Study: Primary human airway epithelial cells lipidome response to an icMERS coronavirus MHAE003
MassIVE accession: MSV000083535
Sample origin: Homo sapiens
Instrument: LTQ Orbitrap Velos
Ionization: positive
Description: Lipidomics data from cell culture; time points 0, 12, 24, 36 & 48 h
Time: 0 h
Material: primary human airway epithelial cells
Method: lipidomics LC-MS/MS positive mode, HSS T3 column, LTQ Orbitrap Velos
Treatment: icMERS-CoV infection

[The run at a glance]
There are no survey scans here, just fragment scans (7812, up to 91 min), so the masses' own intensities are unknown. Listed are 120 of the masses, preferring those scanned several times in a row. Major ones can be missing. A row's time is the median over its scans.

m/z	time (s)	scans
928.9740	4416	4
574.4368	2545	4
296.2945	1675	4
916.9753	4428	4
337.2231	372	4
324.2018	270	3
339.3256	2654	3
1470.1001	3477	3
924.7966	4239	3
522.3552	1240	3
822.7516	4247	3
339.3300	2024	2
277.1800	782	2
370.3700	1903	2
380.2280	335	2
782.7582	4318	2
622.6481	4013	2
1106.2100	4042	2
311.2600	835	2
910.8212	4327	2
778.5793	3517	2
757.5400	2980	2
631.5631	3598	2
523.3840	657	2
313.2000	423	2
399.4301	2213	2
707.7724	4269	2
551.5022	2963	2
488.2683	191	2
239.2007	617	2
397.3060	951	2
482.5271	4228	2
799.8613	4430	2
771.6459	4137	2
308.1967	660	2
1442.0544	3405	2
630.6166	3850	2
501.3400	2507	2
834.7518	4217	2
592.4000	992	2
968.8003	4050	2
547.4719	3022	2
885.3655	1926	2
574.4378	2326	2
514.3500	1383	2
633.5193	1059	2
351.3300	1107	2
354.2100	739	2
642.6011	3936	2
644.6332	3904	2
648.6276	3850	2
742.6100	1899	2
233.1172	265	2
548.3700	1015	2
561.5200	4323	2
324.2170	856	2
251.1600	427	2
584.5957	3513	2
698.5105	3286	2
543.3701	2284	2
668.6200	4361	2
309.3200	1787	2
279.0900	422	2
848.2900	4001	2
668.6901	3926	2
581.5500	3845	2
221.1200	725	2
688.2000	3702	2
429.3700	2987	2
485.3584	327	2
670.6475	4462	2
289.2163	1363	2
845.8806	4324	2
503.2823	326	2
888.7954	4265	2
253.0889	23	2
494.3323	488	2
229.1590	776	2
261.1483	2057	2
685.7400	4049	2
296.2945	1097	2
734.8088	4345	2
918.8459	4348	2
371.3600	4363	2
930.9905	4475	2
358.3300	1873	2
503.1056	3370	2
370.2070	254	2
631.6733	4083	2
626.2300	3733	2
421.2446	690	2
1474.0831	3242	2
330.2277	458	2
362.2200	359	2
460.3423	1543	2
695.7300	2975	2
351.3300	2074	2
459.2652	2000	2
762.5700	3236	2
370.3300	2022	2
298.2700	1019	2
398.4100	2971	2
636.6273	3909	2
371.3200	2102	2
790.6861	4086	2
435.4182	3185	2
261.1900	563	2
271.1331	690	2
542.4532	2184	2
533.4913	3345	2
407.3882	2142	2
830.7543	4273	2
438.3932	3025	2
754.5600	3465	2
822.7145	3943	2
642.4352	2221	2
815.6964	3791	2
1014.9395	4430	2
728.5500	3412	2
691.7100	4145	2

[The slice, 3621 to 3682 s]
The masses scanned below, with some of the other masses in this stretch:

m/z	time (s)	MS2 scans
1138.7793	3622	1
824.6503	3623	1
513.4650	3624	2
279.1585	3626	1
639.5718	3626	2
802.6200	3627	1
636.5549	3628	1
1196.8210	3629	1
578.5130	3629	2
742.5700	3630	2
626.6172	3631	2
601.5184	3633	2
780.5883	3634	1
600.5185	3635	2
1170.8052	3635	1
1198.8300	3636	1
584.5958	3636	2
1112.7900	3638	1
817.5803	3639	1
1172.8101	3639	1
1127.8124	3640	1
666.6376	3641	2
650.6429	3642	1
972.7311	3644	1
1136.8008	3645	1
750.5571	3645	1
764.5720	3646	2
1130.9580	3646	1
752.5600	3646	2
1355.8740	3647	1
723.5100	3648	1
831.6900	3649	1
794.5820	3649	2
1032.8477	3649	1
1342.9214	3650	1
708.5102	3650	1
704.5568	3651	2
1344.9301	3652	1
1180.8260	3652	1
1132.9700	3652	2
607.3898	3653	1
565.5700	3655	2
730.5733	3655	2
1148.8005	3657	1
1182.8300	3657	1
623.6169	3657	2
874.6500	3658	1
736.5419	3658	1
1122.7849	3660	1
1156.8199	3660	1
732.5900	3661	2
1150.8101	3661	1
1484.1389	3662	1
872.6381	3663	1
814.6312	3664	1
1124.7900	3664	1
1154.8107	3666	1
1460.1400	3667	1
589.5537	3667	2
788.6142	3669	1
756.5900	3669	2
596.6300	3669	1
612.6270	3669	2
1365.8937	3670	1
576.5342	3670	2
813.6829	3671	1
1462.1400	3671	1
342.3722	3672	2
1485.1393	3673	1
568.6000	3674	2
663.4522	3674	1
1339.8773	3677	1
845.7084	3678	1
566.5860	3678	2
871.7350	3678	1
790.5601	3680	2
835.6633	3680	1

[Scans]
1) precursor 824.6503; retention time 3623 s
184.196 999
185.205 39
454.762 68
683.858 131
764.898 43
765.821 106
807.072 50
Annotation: Tentative composition C48H91NO7P+. A better scan would help confirm this. Some main peaks are unassigned, so the spectrum may be mixed.

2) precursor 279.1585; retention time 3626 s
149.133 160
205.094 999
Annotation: Ion formula C16H23O4+; adduct and structure open. A better scan would help confirm this. Some main peaks are unassigned, so the spectrum may be mixed.

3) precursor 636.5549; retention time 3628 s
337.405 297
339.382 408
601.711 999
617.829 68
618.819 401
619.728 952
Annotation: Ion formula C39H74NO5+; adduct and structure open. A better scan would help confirm this. Some main peaks are unassigned, so the spectrum may be mixed.

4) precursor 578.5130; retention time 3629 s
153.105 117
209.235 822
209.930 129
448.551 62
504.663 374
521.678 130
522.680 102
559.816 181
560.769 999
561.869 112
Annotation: Likely inorganic or metal-containing ion.

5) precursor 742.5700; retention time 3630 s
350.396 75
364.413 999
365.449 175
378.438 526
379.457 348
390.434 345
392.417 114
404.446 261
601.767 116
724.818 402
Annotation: Ion formula C42H81NO7P+; adduct and structure open. A better scan would help confirm this. Some main peaks are unassigned, so the spectrum may be mixed.

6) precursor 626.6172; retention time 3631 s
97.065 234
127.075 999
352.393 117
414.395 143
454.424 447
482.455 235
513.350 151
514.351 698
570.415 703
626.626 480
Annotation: No annotation.

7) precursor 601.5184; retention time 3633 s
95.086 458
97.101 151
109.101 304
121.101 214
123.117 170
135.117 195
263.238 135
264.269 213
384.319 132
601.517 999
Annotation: Likely formula C39H70O5 ([M+H-H2O]+, ion C39H69O4+).
Annotated peaks:
- 95.086 = C7H11+
- 97.101 = C7H13+
- 109.101 = C8H13+
- 121.101 = C9H13+
- 123.117 = C9H15+
- 135.117 = C10H15+
- 263.238 = C18H31O+
- 601.517 = C39H69O4+ (precursor)

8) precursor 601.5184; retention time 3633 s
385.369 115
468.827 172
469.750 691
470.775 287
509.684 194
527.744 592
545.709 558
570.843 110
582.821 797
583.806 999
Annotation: Tentative composition C39H69O4+. A better scan would help confirm this. Some main peaks are unassigned, so the spectrum may be mixed.

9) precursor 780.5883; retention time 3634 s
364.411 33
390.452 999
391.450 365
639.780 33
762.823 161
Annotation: Tentative composition C45H83NO7P+. A better scan would help confirm this. Some main peaks are unassigned, so the spectrum may be mixed.

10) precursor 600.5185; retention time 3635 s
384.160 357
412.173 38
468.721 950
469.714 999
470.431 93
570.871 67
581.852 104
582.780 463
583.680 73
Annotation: Ion formula C35H70NO6+; adduct and structure open. A better scan would help confirm this. Some main peaks are unassigned, so the spectrum may be mixed.

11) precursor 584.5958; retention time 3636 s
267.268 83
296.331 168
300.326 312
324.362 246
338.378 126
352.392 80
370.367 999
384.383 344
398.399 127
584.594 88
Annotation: Tentative composition C37H78NO3+.
Annotated peaks:
- 267.268 = C18H35O+
- 296.331 = C20H42N+
- 300.326 = C19H42NO+
- 324.362 = C22H46N+
- 338.378 = C23H48N+
- 352.392 = C24H50N+
- 370.367 = C23H48NO2+
- 384.383 = C24H50NO2+
- 398.399 = C25H52NO2+
- 584.594 = C37H78NO3+ (precursor)

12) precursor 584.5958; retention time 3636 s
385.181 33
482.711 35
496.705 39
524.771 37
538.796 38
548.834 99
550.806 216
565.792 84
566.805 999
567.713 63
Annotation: Tentative composition C37H78NO3+. A better scan would help confirm this. Some main peaks are unassigned, so the spectrum may be mixed.

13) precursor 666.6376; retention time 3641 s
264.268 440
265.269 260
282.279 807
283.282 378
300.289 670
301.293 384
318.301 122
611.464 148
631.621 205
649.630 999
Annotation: Ion formula C42H84NO4+; adduct and structure open.

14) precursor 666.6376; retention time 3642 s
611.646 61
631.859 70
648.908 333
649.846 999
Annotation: Tentative composition C42H84NO4+. Some main peaks are unassigned, so the spectrum may be mixed.

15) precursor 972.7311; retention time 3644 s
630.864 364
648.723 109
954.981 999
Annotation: Ion formula C54H102NO13+; adduct and structure open. A better scan would help confirm this. Some main peaks are unassigned, so the spectrum may be mixed.

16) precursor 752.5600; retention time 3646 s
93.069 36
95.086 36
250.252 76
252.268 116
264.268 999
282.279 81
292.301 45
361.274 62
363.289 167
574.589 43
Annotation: Tentative composition C43H79NO7P+.
Annotated peaks:
- 250.252 = C17H32N+
- 252.268 = C17H34N+
- 264.268 = C18H34N+
- 282.279 = C18H36NO+
- 292.301 = C20H38N+
- 361.274 = C23H37O3+
- 363.289 = C23H39O3+
- 574.589 = C39H76NO+

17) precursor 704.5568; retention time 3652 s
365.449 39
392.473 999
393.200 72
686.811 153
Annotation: Ion formula C39H79NO7P+; adduct and structure open. A better scan would help confirm this.

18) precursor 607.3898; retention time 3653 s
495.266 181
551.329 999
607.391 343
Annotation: Likely formula C38H55O4P ([M+H]+, ion C38H56O4P+). A better scan would help confirm this.
Chance of each structure for C38H55O4P [M+H]+:
- 11% CC(C)(C)c1ccc(OP(=O)(Oc2ccc(C(C)(C)C)cc2C(C)(C)C)Oc2ccc(C(C)(C)C)cc2C(C)(C)C)cc1 (in silico)
- 5% (2-tert-butylphenyl) bis(2,4-ditert-butylphenyl) phosphate, CC(C)(C)c1ccc(OP(=O)(Oc2ccccc2C(C)(C)C)Oc2ccc(C(C)(C)C)cc2C(C)(C)C)c(C(C)(C)C)c1
- 84% not listed
Annotated peaks:
- 495.266 = C30H40O4P+
- 551.329 = C34H48O4P+ loss of C4H8
- 607.391 = C38H56O4P+ (precursor)

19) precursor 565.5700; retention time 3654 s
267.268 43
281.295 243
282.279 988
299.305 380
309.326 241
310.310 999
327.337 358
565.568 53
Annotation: [M+H]+ of C36H72N2O2; probably N-[2-(hexadecanoylamino)ethyl]octadecanamide, CCCCCCCCCCCCCCCCCC(=O)NCCNC(=O)CCCCCCCCCCCCCCC or a near isomer.
Annotated peaks:
- 267.268 = C18H35O+
- 281.295 = C18H37N2+
- 282.279 = C18H36NO+
- 299.305 = C18H39N2O+
- 309.326 = C20H41N2+
- 310.310 = C20H40NO+
- 327.337 = C20H43N2O+
- 565.568 = C36H73N2O2+ (precursor)

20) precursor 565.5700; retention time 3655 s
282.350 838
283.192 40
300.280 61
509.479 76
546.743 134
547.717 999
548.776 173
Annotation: Ion formula C36H73N2O2+; adduct and structure open. A better scan would help confirm this. Some main peaks are unassigned, so the spectrum may be mixed.

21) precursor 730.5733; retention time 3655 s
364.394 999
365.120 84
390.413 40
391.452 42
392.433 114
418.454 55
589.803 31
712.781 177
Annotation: Tentative composition C41H81NO7P+.
Annotated peaks:
- 364.394 = C25H50N+

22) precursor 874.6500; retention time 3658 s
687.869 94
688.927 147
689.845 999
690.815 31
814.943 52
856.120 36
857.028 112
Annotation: Tentative composition C48H93NO10P+. A better scan would help confirm this. Some main peaks are unassigned, so the spectrum may be mixed.

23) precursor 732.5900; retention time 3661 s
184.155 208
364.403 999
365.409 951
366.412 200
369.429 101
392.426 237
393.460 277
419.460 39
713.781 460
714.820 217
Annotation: Ion formula C41H83NO7P+; adduct and structure open. A better scan would help confirm this. Some main peaks are unassigned, so the spectrum may be mixed.

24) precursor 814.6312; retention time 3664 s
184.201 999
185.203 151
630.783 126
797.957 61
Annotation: Tentative composition C46H89NO8P+. A better scan would help confirm this. Some main peaks are unassigned, so the spectrum may be mixed.

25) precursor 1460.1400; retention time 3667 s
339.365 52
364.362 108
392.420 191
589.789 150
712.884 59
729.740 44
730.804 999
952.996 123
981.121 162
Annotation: Tentative composition C82H161N2O14P2+. Another ion of the same compound would help confirm this. Some main peaks are unassigned, so the spectrum may be mixed.

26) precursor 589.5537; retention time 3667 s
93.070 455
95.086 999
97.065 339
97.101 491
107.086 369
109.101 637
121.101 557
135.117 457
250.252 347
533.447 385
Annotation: Likely formula C39H72O3 ([M+H]+, ion C39H73O3+).
Annotated peaks:
- 93.070 = C7H9+
- 95.086 = C7H11+
- 97.065 = C6H9O+
- 97.101 = C7H13+
- 107.086 = C8H11+
- 109.101 = C8H13+
- 121.101 = C9H13+
- 135.117 = C10H15+

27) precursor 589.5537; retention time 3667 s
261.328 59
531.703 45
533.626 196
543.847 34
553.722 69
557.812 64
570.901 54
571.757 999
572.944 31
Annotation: Ion formula C39H73O3+; adduct and structure open. A better scan would help confirm this. Some main peaks are unassigned, so the spectrum may be mixed.

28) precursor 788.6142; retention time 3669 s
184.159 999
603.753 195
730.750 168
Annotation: Tentative composition C44H87NO8P+. Some main peaks are unassigned, so the spectrum may be mixed.

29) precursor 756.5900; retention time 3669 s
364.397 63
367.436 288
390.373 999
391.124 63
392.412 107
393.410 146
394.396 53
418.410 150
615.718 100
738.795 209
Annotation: Ion formula C43H83NO7P+; adduct and structure open. A better scan would help confirm this.
Annotated peaks:
- 390.373 = C26H48NO+
- 393.410 = C27H53O+

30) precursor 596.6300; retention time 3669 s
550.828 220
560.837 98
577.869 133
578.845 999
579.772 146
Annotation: Likely inorganic or metal-containing ion.

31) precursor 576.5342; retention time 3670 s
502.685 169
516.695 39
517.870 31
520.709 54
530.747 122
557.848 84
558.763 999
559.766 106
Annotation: Ion formula C37H70NO3+; adduct and structure open. A better scan would help confirm this.

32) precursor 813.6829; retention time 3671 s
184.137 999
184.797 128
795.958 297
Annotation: Likely formula C47H93N2O6P ([M+H]+, ion C47H94N2O6P+). A better scan would help confirm this.

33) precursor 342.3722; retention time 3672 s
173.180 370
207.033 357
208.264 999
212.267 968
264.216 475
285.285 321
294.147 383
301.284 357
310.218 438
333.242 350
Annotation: Ion formula C22H48NO+; adduct and structure open. A better scan would help confirm this. Some main peaks are unassigned, so the spectrum may be mixed.

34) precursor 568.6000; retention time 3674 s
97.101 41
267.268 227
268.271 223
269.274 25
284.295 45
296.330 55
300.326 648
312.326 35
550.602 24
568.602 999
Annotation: Tentative composition C37H78NO2+. A better scan would help confirm this.
Annotated peaks:
- 97.101 = C7H13+
- 267.268 = C18H35O+
- 284.295 = C18H38NO+
- 296.330 = C20H42N+
- 300.326 = C19H42NO+
- 312.326 = C20H42NO+
- 568.602 = C37H78NO2+ (precursor)

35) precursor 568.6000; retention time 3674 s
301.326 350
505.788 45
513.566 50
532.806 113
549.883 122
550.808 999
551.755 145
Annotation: Tentative composition C37H78NO2+. A better scan would help confirm this.

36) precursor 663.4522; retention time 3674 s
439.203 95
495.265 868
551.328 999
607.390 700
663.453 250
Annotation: Likely Tris(2,4-di-tert-butylphenyl)phosphate, CC(C)(C)c1ccc(OP(=O)(Oc2ccc(C(C)(C)C)cc2C(C)(C)C)Oc2ccc(C(C)(C)C)cc2C(C)(C)C)c(C(C)(C)C)c1 (C42H63O4P, [M+H]+). Class: Organic phosphoric acids and derivatives.
Chance of each structure for C42H63O4P [M+H]+:
- 80% Tris(2,4-di-tert-butylphenyl)phosphate, CC(C)(C)c1ccc(OP(=O)(Oc2ccc(C(C)(C)C)cc2C(C)(C)C)Oc2ccc(C(C)(C)C)cc2C(C)(C)C)c(C(C)(C)C)c1
- 4% tris(3,5-ditert-butylphenyl) phosphate, CC(C)(C)c1cc(OP(=O)(Oc2cc(C(C)(C)C)cc(C(C)(C)C)c2)Oc2cc(C(C)(C)C)cc(C(C)(C)C)c2)cc(C(C)(C)C)c1
- 16% not listed
Annotated peaks:
- 439.203 = C26H32O4P+
- 495.265 = C30H40O4P+
- 551.328 = C34H48O4P+
- 607.390 = C38H56O4P+ loss of C4H8
- 663.453 = C42H64O4P+ (precursor)

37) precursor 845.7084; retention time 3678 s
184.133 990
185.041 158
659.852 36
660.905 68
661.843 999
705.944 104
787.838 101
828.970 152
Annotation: Tentative composition C48H98N2O7P+. A better scan would help confirm this. Some main peaks are unassigned, so the spectrum may be mixed.

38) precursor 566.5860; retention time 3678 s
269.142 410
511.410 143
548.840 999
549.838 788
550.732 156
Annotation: Ion formula C37H76NO2+; adduct and structure open. A better scan would help confirm this.

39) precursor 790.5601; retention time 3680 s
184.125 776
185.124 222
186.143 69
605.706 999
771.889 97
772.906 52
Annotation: Ion formula C42H81NO10P+; adduct and structure open. A better scan would help confirm this. Some main peaks are unassigned, so the spectrum may be mixed.

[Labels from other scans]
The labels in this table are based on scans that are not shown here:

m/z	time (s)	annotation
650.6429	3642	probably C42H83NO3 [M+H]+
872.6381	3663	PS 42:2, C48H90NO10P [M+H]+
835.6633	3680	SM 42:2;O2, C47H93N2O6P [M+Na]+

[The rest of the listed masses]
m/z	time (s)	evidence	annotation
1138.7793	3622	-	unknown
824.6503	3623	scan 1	tentatively C48H91NO7P+ (the spectrum may be mixed)
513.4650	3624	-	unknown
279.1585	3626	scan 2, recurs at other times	probably C16H23O4+ (the spectrum may be mixed) (perhaps background, or a peak's tail)
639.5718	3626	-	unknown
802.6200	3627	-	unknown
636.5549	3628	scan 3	probably C39H74NO5+ (the spectrum may be mixed)
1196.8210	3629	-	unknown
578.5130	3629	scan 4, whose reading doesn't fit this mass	unknown
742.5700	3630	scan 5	probably C42H81NO7P+ (the spectrum may be mixed)
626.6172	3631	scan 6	unknown
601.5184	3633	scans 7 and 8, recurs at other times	probably C39H70O5 [M+H-H2O]+ (perhaps background, or a peak's tail)
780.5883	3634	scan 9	tentatively C45H83NO7P+ (the spectrum may be mixed)
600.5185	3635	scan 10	probably C35H70NO6+ (the spectrum may be mixed)
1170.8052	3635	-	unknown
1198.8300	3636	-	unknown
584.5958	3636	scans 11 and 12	tentatively C37H78NO3+
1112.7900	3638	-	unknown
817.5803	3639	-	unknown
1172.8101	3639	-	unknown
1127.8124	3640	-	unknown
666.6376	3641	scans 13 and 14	probably C42H84NO4+
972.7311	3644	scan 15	probably C54H102NO13+ (the spectrum may be mixed)
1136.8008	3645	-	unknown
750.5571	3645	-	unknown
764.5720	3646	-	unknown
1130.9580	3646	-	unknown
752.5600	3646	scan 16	tentatively C43H79NO7P+
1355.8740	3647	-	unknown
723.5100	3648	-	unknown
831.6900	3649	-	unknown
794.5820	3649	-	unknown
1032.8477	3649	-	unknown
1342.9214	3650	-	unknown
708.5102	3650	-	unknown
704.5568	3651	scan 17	probably C39H79NO7P+
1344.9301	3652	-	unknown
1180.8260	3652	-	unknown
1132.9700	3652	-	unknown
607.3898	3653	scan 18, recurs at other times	probably C38H55O4P [M+H]+ (perhaps background, or a peak's tail)
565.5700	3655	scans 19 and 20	likely N-[2-(hexadecanoylamino)ethyl]octadecanamide or an isomer, C36H72N2O2 [M+H]+, usually a lab contaminant
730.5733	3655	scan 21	tentatively C41H81NO7P+
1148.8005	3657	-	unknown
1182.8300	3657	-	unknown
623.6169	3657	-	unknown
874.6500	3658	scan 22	tentatively C48H93NO10P+ (the spectrum may be mixed)
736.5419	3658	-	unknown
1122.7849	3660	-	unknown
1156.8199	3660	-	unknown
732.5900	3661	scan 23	probably C41H83NO7P+ (the spectrum may be mixed)
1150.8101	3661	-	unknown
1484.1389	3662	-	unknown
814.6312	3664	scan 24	tentatively C46H89NO8P+ (the spectrum may be mixed)
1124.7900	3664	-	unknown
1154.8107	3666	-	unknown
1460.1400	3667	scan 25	tentatively C82H161N2O14P2+ (the spectrum may be mixed)
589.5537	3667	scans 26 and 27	probably C39H72O3 [M+H]+
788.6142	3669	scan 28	tentatively C44H87NO8P+ (the spectrum may be mixed)
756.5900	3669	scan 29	probably C43H83NO7P+
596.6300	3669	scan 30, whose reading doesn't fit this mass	unknown
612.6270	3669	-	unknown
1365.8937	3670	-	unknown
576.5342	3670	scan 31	probably C37H70NO3+
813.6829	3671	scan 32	probably C47H93N2O6P [M+H]+
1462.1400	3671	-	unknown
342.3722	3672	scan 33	probably C22H48NO+ (the spectrum may be mixed)
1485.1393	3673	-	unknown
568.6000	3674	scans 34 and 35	tentatively C37H78NO2+
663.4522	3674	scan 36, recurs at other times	likely Tris(2,4-di-tert-butylphenyl)phosphate, C42H63O4P [M+H]+, usually a lab contaminant (perhaps background, or a peak's tail)
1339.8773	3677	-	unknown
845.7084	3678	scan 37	tentatively C48H98N2O7P+ (the spectrum may be mixed)
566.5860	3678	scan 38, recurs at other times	probably C37H76NO2+ (perhaps background, or a peak's tail)
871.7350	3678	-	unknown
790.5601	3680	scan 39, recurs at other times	probably C42H81NO10P+ (the spectrum may be mixed) (perhaps background, or a peak's tail)